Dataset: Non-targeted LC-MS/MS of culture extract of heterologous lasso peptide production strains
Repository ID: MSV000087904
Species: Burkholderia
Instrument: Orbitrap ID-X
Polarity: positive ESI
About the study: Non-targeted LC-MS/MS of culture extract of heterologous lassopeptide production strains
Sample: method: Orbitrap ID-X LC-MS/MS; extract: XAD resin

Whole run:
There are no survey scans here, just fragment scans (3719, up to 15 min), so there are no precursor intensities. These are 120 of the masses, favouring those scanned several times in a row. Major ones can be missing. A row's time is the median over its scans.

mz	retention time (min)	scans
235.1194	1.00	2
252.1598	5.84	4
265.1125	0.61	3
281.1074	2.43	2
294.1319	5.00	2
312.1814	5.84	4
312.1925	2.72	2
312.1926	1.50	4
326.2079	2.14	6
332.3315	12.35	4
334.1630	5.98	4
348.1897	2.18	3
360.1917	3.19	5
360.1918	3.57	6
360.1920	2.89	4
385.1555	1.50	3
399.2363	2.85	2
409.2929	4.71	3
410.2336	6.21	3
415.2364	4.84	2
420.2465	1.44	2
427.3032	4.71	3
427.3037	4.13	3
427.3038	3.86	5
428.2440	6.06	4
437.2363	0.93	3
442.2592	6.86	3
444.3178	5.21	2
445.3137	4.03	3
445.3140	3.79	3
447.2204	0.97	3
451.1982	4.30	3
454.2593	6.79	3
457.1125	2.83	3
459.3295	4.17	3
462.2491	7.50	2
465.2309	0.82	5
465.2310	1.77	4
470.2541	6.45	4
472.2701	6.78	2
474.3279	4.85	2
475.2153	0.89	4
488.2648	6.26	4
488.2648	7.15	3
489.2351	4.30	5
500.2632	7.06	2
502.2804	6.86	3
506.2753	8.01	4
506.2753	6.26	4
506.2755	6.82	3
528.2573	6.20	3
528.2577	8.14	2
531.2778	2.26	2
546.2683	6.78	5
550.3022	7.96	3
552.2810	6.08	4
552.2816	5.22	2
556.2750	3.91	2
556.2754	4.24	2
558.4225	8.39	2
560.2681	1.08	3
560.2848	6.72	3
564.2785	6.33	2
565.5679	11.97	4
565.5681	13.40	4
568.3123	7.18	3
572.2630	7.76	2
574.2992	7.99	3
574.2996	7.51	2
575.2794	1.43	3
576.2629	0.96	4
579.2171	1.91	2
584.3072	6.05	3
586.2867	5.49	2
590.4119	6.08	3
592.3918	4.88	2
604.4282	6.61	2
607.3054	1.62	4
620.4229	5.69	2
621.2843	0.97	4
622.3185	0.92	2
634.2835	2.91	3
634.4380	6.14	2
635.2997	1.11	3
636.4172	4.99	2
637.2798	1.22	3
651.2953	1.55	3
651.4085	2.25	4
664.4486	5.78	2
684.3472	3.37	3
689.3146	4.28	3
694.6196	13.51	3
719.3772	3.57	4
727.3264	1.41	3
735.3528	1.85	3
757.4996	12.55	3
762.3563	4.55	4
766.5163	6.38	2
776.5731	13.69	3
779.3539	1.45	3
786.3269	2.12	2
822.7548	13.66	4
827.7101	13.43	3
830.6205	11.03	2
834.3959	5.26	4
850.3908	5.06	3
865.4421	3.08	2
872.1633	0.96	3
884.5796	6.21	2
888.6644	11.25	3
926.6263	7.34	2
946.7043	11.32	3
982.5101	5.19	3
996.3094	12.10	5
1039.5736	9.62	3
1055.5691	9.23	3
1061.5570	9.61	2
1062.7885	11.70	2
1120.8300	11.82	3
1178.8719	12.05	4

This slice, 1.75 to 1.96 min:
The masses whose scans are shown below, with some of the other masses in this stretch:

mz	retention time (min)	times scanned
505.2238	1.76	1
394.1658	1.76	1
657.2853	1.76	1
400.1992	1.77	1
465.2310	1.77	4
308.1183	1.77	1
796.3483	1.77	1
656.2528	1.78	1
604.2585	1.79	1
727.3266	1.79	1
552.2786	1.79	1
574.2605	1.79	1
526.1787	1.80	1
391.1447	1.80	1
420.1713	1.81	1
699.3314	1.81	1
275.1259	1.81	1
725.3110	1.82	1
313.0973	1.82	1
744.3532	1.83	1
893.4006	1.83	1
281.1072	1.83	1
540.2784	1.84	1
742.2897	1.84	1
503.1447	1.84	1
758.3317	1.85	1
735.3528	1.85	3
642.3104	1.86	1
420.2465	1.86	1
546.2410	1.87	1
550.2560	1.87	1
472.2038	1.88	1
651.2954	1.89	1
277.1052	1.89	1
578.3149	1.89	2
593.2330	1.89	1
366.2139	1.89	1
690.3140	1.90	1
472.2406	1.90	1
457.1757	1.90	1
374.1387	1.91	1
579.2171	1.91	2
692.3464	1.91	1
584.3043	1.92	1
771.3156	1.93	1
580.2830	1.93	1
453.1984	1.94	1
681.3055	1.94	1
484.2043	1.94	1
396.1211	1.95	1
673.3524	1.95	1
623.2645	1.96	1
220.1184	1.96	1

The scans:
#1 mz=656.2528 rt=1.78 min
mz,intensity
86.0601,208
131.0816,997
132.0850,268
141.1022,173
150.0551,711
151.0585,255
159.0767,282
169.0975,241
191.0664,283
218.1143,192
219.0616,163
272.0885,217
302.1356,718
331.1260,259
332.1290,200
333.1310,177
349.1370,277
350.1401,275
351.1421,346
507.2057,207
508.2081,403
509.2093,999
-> Fragments with one fitting formula: 169.0975 C8H13N2O2+, 159.0767 C6H11N2O3+, 141.1022 C7H13N2O+, 131.0816 C5H11N2O2+, 86.0601 C4H8NO+. Tentative formulas, best first: C25H42N3O17+, score 0.14. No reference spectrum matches.

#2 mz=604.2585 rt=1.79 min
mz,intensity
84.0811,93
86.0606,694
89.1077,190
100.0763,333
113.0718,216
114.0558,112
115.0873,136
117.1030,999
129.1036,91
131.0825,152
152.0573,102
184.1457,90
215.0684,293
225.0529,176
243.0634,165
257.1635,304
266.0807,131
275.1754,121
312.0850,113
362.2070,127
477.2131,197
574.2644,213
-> Fragments with one fitting formula: 115.0873 C5H11N2O+, 100.0763 C5H10NO+, 89.1077 C4H13N2+, 86.0606 C4H8NO+, 84.0811 C5H10N+. No confident formula. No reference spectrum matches.

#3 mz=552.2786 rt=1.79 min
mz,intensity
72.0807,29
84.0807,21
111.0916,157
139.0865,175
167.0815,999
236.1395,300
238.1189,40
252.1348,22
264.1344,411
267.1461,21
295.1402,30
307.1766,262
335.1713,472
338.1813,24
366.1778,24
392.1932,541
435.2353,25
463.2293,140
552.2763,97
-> Fragments with one fitting formula: 167.0815 C8H11N2O2+, 139.0865 C7H11N2O+, 111.0916 C6H11N2+. No confident formula. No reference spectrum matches.

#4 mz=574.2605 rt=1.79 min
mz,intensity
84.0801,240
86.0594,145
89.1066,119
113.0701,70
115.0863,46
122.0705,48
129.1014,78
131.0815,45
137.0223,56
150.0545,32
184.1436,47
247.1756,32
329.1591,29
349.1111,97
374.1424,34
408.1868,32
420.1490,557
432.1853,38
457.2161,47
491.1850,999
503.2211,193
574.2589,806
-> Fragments with one fitting formula: 86.0594 C4H8NO+, 84.0801 C5H10N+. Possible markers: 84.0801 (lysine or pipecolate immonium). No confident formula. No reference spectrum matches.

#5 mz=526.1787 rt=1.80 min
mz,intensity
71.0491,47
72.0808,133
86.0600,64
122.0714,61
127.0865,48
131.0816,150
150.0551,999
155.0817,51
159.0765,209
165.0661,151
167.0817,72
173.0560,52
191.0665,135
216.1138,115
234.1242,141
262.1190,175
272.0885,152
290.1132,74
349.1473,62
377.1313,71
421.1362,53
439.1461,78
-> Fragments with one fitting formula: 173.0560 C6H9N2O4+, 167.0817 C8H11N2O2+, 159.0765 C6H11N2O3+, 155.0817 C7H11N2O2+, 131.0816 C5H11N2O2+, 122.0714 C6H8N3+, 86.0600 C4H8NO+, 72.0808 C4H10N+. Tentative formulas, best first: C21H28N5O11+, score 0.21. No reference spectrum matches.

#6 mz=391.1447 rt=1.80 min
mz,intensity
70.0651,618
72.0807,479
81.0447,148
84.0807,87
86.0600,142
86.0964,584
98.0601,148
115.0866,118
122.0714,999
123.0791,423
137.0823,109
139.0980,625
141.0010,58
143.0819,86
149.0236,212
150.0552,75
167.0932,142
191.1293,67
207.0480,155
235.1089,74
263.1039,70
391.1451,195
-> Fragments with one fitting formula: 143.0819 C6H11N2O2+, 139.0980 C6H11N4+, 137.0823 C6H9N4+, 122.0714 C6H8N3+, 115.0866 C5H11N2O+, 98.0601 C5H8NO+, 86.0964 C5H12N+, 86.0600 C4H8NO+, 84.0807 C5H10N+, 81.0447 C4H5N2+, 72.0807 C4H10N+, 70.0651 C4H8N+. Possible markers: 86.0964 (leucine or isoleucine immonium), 70.0651 (proline immonium). Tentative formulas, best first: C18H23N4O4S+, score 0.27. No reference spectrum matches.

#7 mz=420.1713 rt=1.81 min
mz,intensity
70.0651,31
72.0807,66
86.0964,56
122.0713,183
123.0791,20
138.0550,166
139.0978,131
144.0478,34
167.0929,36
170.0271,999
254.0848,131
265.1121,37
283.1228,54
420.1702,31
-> Tentative composition C19H26N5O4S+. Confidence 0.67.
Structure candidates for C19H25N5O4S [M+H]+, most likely first:
  0.13 CC(=C(CCO)SCCNC(=O)c1ccco1)N(C=O)Cc1cnc(C)nc1N (in silico)
  0.87 other
Peaks:
  72.0807 C4H10N+
  86.0964 C5H12N+
  122.0713 C6H8N3+
  138.0550 C7H8NO2+
  139.0978 C6H11N4+
  170.0271 C7H8NO2S+
  254.0848 C12H16NO3S+
  283.1228 C12H19N4O2S+
  420.1702 C19H26N5O4S+ (precursor)

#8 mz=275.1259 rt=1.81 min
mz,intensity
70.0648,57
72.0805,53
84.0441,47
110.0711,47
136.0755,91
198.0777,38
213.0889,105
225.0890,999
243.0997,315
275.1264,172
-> Mass differences fit CH4O to 243.0997. Fragments with one fitting formula: 136.0755 C8H10NO+, 72.0805 C4H10N+, 70.0648 C4H8N+. No confident formula. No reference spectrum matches.

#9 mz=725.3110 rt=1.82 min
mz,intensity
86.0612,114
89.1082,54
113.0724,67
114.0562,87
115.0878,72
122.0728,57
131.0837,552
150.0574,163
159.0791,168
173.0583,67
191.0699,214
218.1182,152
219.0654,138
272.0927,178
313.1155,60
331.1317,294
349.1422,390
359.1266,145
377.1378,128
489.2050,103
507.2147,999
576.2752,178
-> Ion C29H49N4O17+, likely [M+H]+ of C29H48N4O17; structure open. This scan alone may not settle the call. Confidence 0.71.
Structure candidates for C29H48N4O17 [M+H]+, most likely first:
  0.10 CC(=O)NC1C(OC2C(CO)OC(O)C(NC(C)=O)C2OC(C)C(=O)NC(CCC(=O)NC(C(=O)O)C(C)C)C(=O)O)OC(CO)C(O)C1O (in silico)
  0.90 other
Peaks:
  89.1082 C4H13N2+
  159.0791 C9H9N3+•
  191.0699 C11H11O3+
  218.1182 C13H16NO2+
  219.0654 C12H11O4+
  272.0927 C15H14NO4+
  377.1378 C23H21O5+
  489.2050 C16H33N4O13+
  507.2147 C16H35N4O14+
  576.2752 C25H42N3O12+

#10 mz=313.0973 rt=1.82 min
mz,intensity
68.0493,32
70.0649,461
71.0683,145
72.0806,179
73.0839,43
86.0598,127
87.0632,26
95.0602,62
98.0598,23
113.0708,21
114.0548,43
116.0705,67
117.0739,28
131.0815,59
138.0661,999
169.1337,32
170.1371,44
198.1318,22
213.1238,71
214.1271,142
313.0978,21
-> Fragments with one fitting formula: 138.0661 C6H8N3O+, 131.0815 C5H11N2O2+, 116.0705 C5H10NO2+, 95.0602 C5H7N2+, 86.0598 C4H8NO+, 72.0806 C4H10N+, 70.0649 C4H8N+. Possible markers: 70.0649 (proline immonium). Tentative formulas, best first: C12H17N4O4S+, score 0.33. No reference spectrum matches.

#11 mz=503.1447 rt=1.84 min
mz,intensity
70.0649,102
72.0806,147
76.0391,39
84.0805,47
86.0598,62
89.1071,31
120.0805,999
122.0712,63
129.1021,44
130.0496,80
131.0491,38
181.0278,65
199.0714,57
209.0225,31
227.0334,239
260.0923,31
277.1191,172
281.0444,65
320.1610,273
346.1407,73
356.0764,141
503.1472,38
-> Fragments with one fitting formula: 130.0496 C5H8NO3+, 122.0712 C6H8N3+, 120.0805 C8H10N+, 86.0598 C4H8NO+, 72.0806 C4H10N+, 70.0649 C4H8N+. Possible markers: 120.0805 (phenylalanine immonium). Tentative formulas, best first: C19H27N4O10S+, score 0.24. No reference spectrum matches.

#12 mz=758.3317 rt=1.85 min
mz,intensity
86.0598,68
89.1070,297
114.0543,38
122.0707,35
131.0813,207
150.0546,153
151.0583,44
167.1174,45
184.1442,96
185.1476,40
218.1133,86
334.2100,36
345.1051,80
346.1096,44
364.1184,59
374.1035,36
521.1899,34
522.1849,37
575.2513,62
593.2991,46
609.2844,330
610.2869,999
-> Fragments with one fitting formula: 131.0813 C5H11N2O2+, 89.1070 C4H13N2+, 86.0598 C4H8NO+. No confident formula. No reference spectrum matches.

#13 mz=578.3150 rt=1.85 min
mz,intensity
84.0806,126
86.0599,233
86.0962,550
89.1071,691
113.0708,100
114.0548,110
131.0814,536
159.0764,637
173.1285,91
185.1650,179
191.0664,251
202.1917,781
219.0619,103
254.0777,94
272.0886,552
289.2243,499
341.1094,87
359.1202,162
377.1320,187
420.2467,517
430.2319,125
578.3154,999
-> Tentative composition C23H44N7O10+. Confidence 0.56.
Peaks:
  84.0806 C5H10N+
  86.0599 C4H8NO+
  86.0962 C5H12N+
  89.1071 C4H13N2+
  113.0708 C5H9N2O+
  114.0548 C5H8NO2+
  131.0814 C5H11N2O2+
  159.0764 C6H11N2O3+
  173.1285 C8H17N2O2+
  185.1650 C10H21N2O+
  191.0664 C6H11N2O5+
  202.1917 C10H24N3O+
  289.2243 C13H29N4O3+
  341.1094 C15H19NO8+•
  359.1202 C13H19N4O8+
  578.3154 C23H44N7O10+ (precursor)

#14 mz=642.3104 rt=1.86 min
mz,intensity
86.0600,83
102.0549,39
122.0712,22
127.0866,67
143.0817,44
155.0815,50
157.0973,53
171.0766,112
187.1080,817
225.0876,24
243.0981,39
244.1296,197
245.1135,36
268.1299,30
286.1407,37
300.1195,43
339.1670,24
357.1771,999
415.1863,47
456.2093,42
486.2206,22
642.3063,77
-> Ion C27H44N7O11+, likely [M+H]+ of C27H43N7O11; structure open. Confidence 0.93.
Peaks:
  86.0600 C4H8NO+
  127.0866 C6H11N2O+
  143.0817 C6H11N2O2+
  155.0815 C7H11N2O2+
  157.0973 C7H13N2O2+
  171.0766 C7H11N2O3+
  187.1080 C8H15N2O3+
  415.1863 C22H27N2O6+
  456.2093 C19H30N5O8+
  642.3063 C27H44N7O11+ (precursor)

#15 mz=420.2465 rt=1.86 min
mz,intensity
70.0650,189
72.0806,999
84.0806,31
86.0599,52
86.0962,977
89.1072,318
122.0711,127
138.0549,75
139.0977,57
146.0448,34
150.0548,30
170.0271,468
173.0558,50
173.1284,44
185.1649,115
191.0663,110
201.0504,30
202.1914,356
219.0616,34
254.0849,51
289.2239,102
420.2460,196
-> Ion C17H34N5O7+, likely [M+H]+ of C17H33N5O7; structure open. Confidence 0.96. Likely class: Carboxylic acids and derivatives.
Peaks:
  70.0650 C4H8N+
  72.0806 C4H10N+
  86.0599 C4H8NO+
  86.0962 C5H12N+
  89.1072 C4H13N2+
  122.0711 C6H8N3+
  138.0549 C7H8NO2+
  139.0977 C6H11N4+
  173.0558 C6H9N2O4+
  173.1284 C8H17N2O2+
  185.1649 C10H21N2O+
  191.0663 C6H11N2O5+
  202.1914 C10H24N3O+
  289.2239 C13H29N4O3+
  420.2460 C17H34N5O7+ (precursor)

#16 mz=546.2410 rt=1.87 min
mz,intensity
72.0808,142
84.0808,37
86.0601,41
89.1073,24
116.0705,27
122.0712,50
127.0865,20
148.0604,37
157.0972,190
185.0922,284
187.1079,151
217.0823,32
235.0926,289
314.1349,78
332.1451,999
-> Ion C22H36N5O11+, likely [M+H]+ of C22H35N5O11; structure open. Confidence 0.96. Likely class: Polypeptides.
Structure candidates for C22H35N5O11 [M+H]+, most likely first:
  0.22 CC(C)C(NC(=O)C(N)CC(=O)O)C(=O)N1CCCC1C(=O)NC(CO)C(=O)NC(CCC(=O)O)C(=O)O (in silico)
  0.78 other
Peaks:
  72.0808 C4H10N+
  86.0601 C4H8NO+
  122.0712 C6H8N3+
  157.0972 C7H13N2O2+
  185.0922 C8H13N2O3+
  187.1079 C8H15N2O3+
  235.0926 C8H15N2O6+
  314.1349 C13H20N3O6+
  332.1451 C13H22N3O7+

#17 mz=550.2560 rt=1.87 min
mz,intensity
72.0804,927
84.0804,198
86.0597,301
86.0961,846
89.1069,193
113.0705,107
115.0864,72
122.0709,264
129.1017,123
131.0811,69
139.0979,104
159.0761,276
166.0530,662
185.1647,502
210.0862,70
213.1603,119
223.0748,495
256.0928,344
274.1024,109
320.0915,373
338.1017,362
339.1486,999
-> Fragments with one fitting formula: 159.0761 C6H11N2O3+, 139.0979 C6H11N4+, 131.0811 C5H11N2O2+, 122.0709 C6H8N3+, 115.0864 C5H11N2O+, 113.0705 C5H9N2O+, 89.1069 C4H13N2+, 86.0961 C5H12N+, 86.0597 C4H8NO+, 84.0804 C5H10N+, 72.0804 C4H10N+. Possible markers: 86.0961 (leucine or isoleucine immonium), 84.0804 (lysine or pipecolate immonium). Tentative formulas, best first: C30H36N3O7+, score 0.22. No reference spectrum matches.

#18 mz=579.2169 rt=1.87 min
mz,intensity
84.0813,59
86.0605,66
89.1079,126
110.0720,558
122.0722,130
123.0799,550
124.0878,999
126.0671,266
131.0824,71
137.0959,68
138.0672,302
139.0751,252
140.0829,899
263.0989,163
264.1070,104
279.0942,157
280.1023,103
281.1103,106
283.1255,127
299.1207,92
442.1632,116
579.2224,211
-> Fragments with one fitting formula: 89.1079 C4H13N2+, 86.0605 C4H8NO+, 84.0813 C5H10N+. No confident formula. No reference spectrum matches.

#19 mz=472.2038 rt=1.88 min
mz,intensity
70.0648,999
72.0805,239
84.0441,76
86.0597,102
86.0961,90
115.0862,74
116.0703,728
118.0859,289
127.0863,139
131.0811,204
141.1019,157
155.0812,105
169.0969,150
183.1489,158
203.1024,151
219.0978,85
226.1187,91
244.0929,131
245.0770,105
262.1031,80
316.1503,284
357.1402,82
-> Fragments with one fitting formula: 131.0811 C5H11N2O2+, 118.0859 C5H12NO2+, 116.0703 C5H10NO2+, 115.0862 C5H11N2O+, 86.0961 C5H12N+, 86.0597 C4H8NO+, 84.0441 C4H6NO+, 72.0805 C4H10N+, 70.0648 C4H8N+. Possible markers: 70.0648 (proline immonium). No confident formula. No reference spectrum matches.

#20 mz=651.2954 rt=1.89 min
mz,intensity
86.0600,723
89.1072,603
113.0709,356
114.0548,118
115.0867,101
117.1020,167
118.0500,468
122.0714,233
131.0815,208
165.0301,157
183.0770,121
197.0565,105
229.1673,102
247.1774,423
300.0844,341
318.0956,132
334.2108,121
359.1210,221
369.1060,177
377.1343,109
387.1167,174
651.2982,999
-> [M+H]+ of C24H42N8O13; a weak lead is Malleobactin E, NCCCCNC(=O)C(CCCN(O)C=O)NC(=O)C(CO)NC(=O)C(NC(=O)C(CCCN(O)C=O)NC=O)C(O)C(=O)O or something close to it. Confidence 0.51.
Peaks:
  86.0600 C4H8NO+
  89.1072 C4H13N2+
  113.0709 C5H9N2O+
  114.0548 C5H8NO2+
  115.0867 C5H11N2O+
  117.1020 C5H13N2O+
  118.0500 C4H8NO3+
  122.0714 C6H8N3+
  131.0815 C5H11N2O2+
  165.0301 C7H5N2O3+
  183.0770 C8H11N2O3+
  247.1774 C10H23N4O3+
  300.0844 C12H10N7O3+
  318.0956 C12H12N7O4+
  359.1210 C13H19N4O8+
  369.1060 C16H19NO9+•
  387.1167 C16H21NO10+•
  651.2982 C24H43N8O13+ (precursor)

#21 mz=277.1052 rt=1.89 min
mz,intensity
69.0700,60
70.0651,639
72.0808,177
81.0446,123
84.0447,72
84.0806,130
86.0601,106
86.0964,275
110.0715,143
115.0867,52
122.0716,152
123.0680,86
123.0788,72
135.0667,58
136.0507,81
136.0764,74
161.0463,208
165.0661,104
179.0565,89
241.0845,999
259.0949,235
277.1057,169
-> Mass differences fit H2O to 259.0949, 2 H2O to 241.0845. Fragments with one fitting formula: 136.0764 C8H10NO+, 135.0667 C6H7N4+, 122.0716 C6H8N3+, 115.0867 C5H11N2O+, 110.0715 C5H8N3+, 86.0964 C5H12N+, 86.0601 C4H8NO+, 84.0806 C5H10N+, 84.0447 C4H6NO+, 81.0446 C4H5N2+, 72.0808 C4H10N+, 70.0651 C4H8N+, 69.0700 C5H9+. Possible markers: 86.0964 (leucine or isoleucine immonium), 70.0651 (proline immonium). No confident formula. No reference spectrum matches.

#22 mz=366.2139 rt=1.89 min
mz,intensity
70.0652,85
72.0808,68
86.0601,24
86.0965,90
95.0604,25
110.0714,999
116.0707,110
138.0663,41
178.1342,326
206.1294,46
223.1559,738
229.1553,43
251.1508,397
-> Ion C17H28N5O4+, likely [M+H]+ of C17H27N5O4; structure open. Confidence 0.99. Likely class: Carboxylic acids and derivatives.
Structure candidates for C17H27N5O4 [M+H]+, most likely first:
  0.44 CC(C)CC(NC(=O)C(N)Cc1cnc[nH]1)C(=O)N1CCCC1C(=O)O
  0.16 CCC(C)C(NC(=O)C(N)Cc1cnc[nH]1)C(=O)N1CCCC1C(=O)O
  0.40 other
Peaks:
  70.0652 C4H8N+
  72.0808 C4H10N+
  86.0965 C5H12N+
  110.0714 C5H8N3+
  116.0707 C5H10NO2+
  138.0663 C6H8N3O+
  178.1342 C10H16N3+
  206.1294 C11H16N3O+
  223.1559 C11H19N4O+
  229.1553 C11H21N2O3+
  251.1508 C12H19N4O2+

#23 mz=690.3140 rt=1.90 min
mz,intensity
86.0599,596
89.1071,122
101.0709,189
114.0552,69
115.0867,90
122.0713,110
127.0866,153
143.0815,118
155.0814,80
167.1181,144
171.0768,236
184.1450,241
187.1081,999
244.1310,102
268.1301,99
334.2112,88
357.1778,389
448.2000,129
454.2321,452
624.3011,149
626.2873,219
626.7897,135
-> Fragments with one fitting formula: 171.0768 C7H11N2O3+, 167.1181 C9H15N2O+, 155.0814 C7H11N2O2+, 143.0815 C6H11N2O2+, 127.0866 C6H11N2O+, 122.0713 C6H8N3+, 115.0867 C5H11N2O+, 114.0552 C5H8NO2+, 101.0709 C4H9N2O+, 89.1071 C4H13N2+, 86.0599 C4H8NO+. No confident formula. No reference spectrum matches.

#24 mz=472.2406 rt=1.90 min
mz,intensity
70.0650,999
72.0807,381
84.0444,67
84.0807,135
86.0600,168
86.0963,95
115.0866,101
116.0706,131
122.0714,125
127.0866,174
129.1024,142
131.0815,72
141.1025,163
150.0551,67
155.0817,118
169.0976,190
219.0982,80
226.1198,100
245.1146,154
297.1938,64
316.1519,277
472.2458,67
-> Ion C20H34N5O8+, likely [M+H]+ of C20H33N5O8; structure open. This scan alone may not settle the call. Confidence 0.89.
Peaks:
  70.0650 C4H8N+
  72.0807 C4H10N+
  84.0444 C4H6NO+
  84.0807 C5H10N+
  86.0600 C4H8NO+
  86.0963 C5H12N+
  115.0866 C5H11N2O+
  116.0706 C5H10NO2+
  122.0714 C6H8N3+
  127.0866 C6H11N2O+
  129.1024 C6H13N2O+
  131.0815 C5H11N2O2+
  141.1025 C7H13N2O+
  150.0551 C8H8NO2+
  155.0817 C7H11N2O2+
  169.0976 C8H13N2O2+
  219.0982 C8H15N2O5+
  226.1198 C12H18O4+•
  472.2458 C20H34N5O8+ (precursor)

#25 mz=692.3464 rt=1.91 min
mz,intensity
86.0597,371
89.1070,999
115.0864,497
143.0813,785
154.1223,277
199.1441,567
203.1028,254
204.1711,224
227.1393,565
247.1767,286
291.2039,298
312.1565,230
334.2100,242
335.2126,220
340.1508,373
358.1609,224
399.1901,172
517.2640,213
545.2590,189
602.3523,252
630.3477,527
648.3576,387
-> Mass differences fit CO2 to 648.3576. Fragments with one fitting formula: 143.0813 C6H11N2O2+, 115.0864 C5H11N2O+, 89.1070 C4H13N2+, 86.0597 C4H8NO+. No confident formula. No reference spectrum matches.

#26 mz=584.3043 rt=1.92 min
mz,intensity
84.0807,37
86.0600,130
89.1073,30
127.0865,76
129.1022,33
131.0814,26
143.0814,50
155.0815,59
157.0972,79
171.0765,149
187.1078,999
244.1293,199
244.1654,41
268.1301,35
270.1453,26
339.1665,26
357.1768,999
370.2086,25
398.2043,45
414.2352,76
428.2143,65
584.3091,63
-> Fragments with one fitting formula: 171.0765 C7H11N2O3+, 157.0972 C7H13N2O2+, 155.0815 C7H11N2O2+, 127.0865 C6H11N2O+, 86.0600 C4H8NO+. No confident formula. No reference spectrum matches.

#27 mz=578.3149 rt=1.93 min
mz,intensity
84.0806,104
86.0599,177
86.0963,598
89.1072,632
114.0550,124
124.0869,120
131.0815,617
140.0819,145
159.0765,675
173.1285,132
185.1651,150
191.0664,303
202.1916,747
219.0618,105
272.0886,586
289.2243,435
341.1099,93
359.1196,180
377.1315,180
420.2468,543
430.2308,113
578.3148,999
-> Ion C23H44N7O10+, likely [M+H]+ of C23H43N7O10; structure open. Confidence 0.96. Likely class: Carboxylic acids and derivatives.
Structure candidates for C23H43N7O10 [M+H]+, most likely first:
  0.15 CC(C)CC(NC(=O)C(CO)NC(=O)C(NC(=O)C(N)CCCN(O)C=O)C(O)C(=O)O)C(=O)NCCCCN
  0.85 other
Peaks:
  84.0806 C5H10N+
  86.0599 C4H8NO+
  86.0963 C5H12N+
  89.1072 C4H13N2+
  114.0550 C5H8NO2+
  124.0869 C6H10N3+
  131.0815 C5H11N2O2+
  140.0819 C6H10N3O+
  159.0765 C6H11N2O3+
  173.1285 C8H17N2O2+
  185.1651 C10H21N2O+
  191.0664 C6H11N2O5+
  202.1916 C10H24N3O+
  289.2243 C13H29N4O3+
  341.1099 C15H19NO8+•
  359.1196 C13H19N4O8+
  377.1315 C13H21N4O9+
  430.2308 C18H32N5O7+
  578.3148 C23H44N7O10+ (precursor)

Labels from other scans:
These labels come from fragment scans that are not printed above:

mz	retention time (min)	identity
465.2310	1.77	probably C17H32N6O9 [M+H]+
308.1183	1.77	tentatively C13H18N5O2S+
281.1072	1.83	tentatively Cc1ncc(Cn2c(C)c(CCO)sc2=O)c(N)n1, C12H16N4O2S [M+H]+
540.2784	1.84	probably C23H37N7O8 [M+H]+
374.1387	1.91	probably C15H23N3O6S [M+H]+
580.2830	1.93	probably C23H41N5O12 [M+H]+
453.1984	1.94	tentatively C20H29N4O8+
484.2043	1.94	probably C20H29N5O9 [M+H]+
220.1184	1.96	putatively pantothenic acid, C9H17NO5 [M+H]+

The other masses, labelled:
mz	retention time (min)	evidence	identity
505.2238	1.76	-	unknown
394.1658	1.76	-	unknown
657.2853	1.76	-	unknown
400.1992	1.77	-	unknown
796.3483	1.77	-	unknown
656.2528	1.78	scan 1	unknown
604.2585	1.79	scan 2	unknown
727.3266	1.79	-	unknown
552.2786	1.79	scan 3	unknown
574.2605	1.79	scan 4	unknown
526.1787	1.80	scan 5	unknown
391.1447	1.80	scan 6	unknown
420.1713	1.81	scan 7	tentatively C19H26N5O4S+
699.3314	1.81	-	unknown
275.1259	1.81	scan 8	unknown
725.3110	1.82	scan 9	probably C29H48N4O17 [M+H]+
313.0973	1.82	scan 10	unknown
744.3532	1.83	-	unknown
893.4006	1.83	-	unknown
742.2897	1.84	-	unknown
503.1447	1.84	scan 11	unknown
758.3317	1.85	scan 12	unknown
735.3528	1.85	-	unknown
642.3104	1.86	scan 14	probably C27H43N7O11 [M+H]+
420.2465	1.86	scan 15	probably C17H33N5O7 [M+H]+
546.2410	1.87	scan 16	probably C22H35N5O11 [M+H]+
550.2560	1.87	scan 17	unknown
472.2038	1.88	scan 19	unknown
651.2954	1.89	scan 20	tentatively Malleobactin E or an isomer, C24H42N8O13 [M+H]+
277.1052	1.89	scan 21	unknown
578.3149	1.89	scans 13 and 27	probably C23H43N7O10 [M+H]+
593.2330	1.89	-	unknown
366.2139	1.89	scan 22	probably C17H27N5O4 [M+H]+
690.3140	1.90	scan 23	unknown
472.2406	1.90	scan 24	probably C20H33N5O8 [M+H]+
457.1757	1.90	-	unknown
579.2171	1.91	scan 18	unknown
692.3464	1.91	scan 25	unknown
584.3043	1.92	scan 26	unknown
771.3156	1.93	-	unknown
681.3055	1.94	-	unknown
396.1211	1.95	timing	probably [M+Na]+ of the molecule that gives 374.1387 (C15H23N3O6S)
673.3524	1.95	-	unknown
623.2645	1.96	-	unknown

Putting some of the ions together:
- At 1.91 min, 2 masses probably come from one molecule, C15H23N3O6S: 374.1387 [M+H]+ and 396.1211 [M+Na]+.